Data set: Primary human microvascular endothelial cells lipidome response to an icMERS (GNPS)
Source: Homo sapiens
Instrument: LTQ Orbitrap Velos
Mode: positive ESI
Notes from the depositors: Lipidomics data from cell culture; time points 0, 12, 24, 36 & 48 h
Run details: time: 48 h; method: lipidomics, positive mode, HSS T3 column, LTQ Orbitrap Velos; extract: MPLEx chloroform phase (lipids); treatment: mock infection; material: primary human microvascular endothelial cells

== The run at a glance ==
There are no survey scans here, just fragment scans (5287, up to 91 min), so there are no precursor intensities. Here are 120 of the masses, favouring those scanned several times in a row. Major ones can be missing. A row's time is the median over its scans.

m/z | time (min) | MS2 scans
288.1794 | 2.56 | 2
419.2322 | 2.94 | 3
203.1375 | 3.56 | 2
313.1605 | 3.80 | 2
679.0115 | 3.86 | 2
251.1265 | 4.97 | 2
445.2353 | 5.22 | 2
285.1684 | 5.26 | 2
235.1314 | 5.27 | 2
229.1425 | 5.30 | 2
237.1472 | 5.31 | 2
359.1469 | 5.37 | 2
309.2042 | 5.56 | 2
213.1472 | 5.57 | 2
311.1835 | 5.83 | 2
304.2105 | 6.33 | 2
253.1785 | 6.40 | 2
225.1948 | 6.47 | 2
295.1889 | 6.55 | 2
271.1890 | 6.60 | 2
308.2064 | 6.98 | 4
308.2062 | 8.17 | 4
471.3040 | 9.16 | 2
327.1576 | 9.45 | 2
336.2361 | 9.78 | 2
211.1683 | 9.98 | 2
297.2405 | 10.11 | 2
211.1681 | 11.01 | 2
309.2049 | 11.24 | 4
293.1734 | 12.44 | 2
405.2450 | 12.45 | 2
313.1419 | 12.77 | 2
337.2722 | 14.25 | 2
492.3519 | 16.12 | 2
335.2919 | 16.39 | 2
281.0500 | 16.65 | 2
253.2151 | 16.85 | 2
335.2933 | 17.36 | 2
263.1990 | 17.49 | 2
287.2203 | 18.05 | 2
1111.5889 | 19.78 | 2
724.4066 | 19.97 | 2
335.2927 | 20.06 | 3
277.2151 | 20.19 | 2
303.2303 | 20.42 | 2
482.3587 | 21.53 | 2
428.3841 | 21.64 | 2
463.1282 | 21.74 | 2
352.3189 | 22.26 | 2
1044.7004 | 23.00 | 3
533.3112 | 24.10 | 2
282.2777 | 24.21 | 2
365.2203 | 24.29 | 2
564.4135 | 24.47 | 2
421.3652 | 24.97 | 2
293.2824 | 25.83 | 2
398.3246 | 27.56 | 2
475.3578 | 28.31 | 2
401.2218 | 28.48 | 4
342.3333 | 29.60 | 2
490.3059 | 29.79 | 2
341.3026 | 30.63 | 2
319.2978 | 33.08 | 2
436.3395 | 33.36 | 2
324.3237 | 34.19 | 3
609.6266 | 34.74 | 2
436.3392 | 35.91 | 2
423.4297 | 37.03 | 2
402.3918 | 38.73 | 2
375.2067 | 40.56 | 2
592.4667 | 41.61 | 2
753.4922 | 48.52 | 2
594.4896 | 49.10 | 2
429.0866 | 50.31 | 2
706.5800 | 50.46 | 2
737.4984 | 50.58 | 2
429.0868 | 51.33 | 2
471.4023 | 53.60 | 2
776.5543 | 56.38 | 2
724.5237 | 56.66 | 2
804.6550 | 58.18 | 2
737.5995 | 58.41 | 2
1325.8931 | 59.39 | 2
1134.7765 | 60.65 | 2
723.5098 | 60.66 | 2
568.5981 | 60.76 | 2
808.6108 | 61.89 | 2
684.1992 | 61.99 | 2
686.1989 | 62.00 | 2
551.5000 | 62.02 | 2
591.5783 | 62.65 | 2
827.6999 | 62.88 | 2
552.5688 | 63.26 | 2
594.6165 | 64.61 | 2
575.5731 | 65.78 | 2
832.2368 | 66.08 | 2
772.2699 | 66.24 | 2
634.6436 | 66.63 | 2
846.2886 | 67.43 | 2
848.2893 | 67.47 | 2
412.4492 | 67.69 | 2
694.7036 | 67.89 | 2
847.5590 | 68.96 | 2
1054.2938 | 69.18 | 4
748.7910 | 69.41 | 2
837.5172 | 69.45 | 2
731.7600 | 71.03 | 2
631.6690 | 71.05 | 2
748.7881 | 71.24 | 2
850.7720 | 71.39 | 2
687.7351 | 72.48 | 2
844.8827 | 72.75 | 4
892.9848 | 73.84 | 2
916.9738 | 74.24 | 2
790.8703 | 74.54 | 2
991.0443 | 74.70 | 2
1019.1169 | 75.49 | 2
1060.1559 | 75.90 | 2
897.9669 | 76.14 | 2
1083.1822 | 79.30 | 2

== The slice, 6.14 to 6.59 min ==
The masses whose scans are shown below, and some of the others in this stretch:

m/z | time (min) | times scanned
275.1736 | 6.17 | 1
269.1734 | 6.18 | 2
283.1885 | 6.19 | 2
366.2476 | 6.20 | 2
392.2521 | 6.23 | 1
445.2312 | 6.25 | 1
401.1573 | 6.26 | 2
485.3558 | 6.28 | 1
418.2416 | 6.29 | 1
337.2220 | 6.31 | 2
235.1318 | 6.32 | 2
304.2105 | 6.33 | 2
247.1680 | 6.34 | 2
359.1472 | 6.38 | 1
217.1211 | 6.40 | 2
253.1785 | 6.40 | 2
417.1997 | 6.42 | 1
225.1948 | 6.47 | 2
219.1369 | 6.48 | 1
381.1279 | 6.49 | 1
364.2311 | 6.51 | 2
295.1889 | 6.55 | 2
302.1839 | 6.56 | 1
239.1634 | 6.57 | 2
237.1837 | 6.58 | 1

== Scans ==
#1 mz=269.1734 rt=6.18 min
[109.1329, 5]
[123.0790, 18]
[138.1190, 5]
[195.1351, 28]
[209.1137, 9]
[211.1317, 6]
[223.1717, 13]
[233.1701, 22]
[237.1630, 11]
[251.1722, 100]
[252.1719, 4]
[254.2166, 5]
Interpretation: The ion is C15H25O4+. A better scan would help confirm this. Much of the strong signal is not assigned to this ion.

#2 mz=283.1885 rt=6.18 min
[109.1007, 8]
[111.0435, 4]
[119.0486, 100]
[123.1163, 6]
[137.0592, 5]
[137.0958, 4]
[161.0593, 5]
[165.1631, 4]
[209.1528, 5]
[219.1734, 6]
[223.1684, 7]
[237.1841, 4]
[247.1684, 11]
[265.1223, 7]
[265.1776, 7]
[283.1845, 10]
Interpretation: Ion C16H27O4+, likely [M+H]+ of C16H26O4; structure open.

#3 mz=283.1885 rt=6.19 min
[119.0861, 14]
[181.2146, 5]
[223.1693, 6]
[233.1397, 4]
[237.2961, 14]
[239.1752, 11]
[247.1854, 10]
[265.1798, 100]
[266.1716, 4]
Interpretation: Ion formula probably C16H27O4+.
Possible structures for C16H26O4 [M+H]+ (probability): 0.38 CC1CCC2C(C)C(C)OC3OC4(C)CCC1C32OO4; 0.04 CCCC12CCC3C(C)CCC4CCOC(O1)C43OO2; 0.03 Plymuthipyranone A, CCCCCCCC1CC(=O)C(=C(O)CCC)C(=O)O1; 0.55 not listed

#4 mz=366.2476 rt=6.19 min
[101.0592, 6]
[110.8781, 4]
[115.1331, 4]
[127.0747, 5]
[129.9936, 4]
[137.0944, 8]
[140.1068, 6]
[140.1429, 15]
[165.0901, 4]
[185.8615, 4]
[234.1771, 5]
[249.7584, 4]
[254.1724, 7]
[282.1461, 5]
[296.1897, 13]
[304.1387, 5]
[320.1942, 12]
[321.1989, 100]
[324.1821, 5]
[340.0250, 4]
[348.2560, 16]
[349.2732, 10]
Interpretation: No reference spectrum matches. No confident formula. Small ions: 140.1429 C9H18N+, 140.1068 C8H14NO+, 127.0747 C7H11O2+, 101.0592 C5H9O2+.

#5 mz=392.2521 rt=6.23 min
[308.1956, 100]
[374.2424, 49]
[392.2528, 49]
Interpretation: Ion C21H34N3O4+, likely [M+H]+ of C21H33N3O4; structure open.
Possible structures for C21H33N3O4 [M+H]+ (probability): 0.04 CC(C)(C)C(=O)Nc1cc(NC(=O)C(C)(C)C)c(O)c(NC(=O)C(C)(C)C)c1 (in silico); 0.04 CC(C)CC(=O)Nc1cc(NC(=O)CC(C)C)c(O)c(NC(=O)CC(C)C)c1 (in silico); 0.03 CCCCC(=O)Nc1cc(NC(=O)CCCC)c(O)c(NC(=O)CCCC)c1 (in silico); 0.89 not listed

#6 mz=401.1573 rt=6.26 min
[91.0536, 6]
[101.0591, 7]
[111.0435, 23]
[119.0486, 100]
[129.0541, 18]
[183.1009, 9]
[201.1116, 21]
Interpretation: Ion formula probably C22H25O7+.

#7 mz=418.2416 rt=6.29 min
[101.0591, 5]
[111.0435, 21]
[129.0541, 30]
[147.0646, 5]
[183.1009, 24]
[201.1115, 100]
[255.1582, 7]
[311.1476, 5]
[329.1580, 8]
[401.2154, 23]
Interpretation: Formula C20H32O8, ion [M+NH4]+. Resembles (AA-BD)2 cylic (O=C1CCCCC(=O)OCCCCOC(=O)CCCCC(=O)OCCCCO1) but not peak for peak; possibly an isomer.

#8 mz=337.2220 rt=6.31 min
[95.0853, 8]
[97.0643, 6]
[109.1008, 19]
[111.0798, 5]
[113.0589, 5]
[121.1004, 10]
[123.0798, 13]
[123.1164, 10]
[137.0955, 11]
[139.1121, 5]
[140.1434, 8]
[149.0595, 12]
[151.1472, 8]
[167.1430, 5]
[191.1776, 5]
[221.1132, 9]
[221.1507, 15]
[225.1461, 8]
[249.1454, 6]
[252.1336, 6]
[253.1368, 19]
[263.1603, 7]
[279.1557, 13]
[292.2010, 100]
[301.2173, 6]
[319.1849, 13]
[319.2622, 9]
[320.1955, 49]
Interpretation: Level 4: C17H28N4O3 | [M+H]+.

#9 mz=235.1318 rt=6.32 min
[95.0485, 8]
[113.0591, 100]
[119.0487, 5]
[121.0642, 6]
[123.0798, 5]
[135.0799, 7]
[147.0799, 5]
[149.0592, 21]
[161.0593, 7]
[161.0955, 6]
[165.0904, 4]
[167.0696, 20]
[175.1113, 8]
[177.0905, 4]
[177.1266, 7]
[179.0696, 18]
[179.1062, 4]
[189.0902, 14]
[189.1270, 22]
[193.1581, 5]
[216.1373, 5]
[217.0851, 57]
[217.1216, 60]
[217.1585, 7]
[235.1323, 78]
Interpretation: Peaks explained: 217.1216 C14H17O2+, 189.1270 C13H17O+, 179.0696 C10H11O3+, 167.0696 C9H11O3+, 149.0592 C9H9O2+, 113.0591 C6H9O2+. Ion C14H19O3+, likely [M+H]+ of C14H18O3; structure open.

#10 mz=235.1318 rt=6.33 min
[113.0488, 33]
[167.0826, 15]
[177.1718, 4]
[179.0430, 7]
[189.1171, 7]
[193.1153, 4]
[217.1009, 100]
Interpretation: The ion is C14H19O3+. A better scan would help confirm this. Much of the strong signal is not assigned to this ion.

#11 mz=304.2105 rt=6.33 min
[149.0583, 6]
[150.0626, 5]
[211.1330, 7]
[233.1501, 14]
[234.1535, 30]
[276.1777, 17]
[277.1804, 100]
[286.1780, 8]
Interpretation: Ion formula probably C15H30NO5+. A better scan would help confirm this.

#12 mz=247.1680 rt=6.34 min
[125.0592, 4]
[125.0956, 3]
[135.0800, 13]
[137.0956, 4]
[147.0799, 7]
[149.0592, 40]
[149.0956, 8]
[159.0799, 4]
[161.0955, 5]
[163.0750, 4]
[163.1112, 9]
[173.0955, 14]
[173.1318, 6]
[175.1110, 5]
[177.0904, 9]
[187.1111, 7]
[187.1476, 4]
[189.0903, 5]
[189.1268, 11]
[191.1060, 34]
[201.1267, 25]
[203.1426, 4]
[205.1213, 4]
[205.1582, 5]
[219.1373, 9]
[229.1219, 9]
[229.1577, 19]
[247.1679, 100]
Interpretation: Peaks explained: 191.1060 C12H15O2+, 149.0592 C9H9O2+. The ion is C16H23O2+.

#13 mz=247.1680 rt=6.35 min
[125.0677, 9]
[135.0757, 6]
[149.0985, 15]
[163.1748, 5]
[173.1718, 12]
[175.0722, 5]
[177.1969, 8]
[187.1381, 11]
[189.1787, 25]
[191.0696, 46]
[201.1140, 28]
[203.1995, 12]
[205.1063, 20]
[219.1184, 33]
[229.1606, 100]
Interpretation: The ion is C16H23O2+. A better scan would help confirm this. Much of the strong signal is not assigned to this ion.

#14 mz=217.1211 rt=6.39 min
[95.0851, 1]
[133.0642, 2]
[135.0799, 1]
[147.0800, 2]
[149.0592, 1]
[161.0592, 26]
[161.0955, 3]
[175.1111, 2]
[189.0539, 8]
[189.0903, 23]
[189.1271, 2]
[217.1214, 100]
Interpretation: Elutes with scan 9, and the two masses fit one molecule, C14H18O3, as [M+H]+ there and [M+H-H2O]+ here. So this ion is probably C14H17O2+.

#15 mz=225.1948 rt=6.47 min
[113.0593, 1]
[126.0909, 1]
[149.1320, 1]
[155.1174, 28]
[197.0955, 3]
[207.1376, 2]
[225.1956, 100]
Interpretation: Fragments: 155.1174 C8H15N2O+, 149.1320 C11H17+, 126.0909 C7H12NO+. Ion C13H25N2O+, likely [M+H]+ of C13H24N2O; structure open.

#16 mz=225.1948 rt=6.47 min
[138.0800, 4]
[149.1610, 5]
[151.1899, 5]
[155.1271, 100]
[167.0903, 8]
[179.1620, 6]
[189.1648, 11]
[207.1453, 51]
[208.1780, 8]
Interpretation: Ion formula probably C13H25N2O+. A better scan would help confirm this. Much of the strong signal is not assigned to this ion.

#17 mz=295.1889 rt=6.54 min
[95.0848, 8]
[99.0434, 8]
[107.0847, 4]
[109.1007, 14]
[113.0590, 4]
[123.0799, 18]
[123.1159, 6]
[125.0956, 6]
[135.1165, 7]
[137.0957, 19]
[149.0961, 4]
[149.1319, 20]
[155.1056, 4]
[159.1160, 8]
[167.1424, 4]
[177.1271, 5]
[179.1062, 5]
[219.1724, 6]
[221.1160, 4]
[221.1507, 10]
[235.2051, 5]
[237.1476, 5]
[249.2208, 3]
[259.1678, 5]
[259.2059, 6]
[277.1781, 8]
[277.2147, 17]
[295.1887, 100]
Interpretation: The ion is C17H27O4+.

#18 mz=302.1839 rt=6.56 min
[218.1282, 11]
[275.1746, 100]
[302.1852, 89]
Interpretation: Ion C17H24N3O2+, likely [M+H]+ of C17H23N3O2; structure open.

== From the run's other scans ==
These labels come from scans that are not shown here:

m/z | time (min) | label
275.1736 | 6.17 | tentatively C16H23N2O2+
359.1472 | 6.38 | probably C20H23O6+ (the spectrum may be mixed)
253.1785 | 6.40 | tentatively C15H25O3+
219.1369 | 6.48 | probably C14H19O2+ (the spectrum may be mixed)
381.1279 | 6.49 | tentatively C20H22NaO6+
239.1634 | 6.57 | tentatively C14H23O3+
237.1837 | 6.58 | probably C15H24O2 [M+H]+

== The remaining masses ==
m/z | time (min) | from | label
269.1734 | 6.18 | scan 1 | probably C15H25O4+ (the spectrum may be mixed)
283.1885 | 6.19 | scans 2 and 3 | probably C16H26O4 [M+H]+
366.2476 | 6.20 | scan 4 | unlabelled
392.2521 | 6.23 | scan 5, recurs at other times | probably C21H33N3O4 [M+H]+ (perhaps background, or a peak's tail)
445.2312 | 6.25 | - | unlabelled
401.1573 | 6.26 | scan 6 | tentatively C22H25O7+
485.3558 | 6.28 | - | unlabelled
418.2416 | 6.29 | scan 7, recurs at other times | tentatively (AA-BD)2 cylic or an isomer, C20H32O8 [M+NH4]+, usually a lab contaminant (perhaps background, or a peak's tail)
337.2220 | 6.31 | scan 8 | probably C17H28N4O3 [M+H]+
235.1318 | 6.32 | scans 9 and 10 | probably C14H18O3 [M+H]+
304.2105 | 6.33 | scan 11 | tentatively C15H30NO5+
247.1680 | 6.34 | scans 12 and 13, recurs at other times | C16H23O2+ (perhaps background, or a peak's tail)
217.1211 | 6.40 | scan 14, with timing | probably [M+H-H2O]+ of the molecule that gives 235.1318 (C14H18O3)
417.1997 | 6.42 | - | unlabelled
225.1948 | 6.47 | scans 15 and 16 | probably C13H24N2O [M+H]+
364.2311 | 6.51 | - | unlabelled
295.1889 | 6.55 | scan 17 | C17H27O4+
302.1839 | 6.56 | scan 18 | probably C17H23N3O2 [M+H]+

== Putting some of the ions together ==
- At 6.32 min, 2 masses probably come from one molecule, C14H18O3: 235.1318 [M+H]+ and 217.1211 [M+H-H2O]+.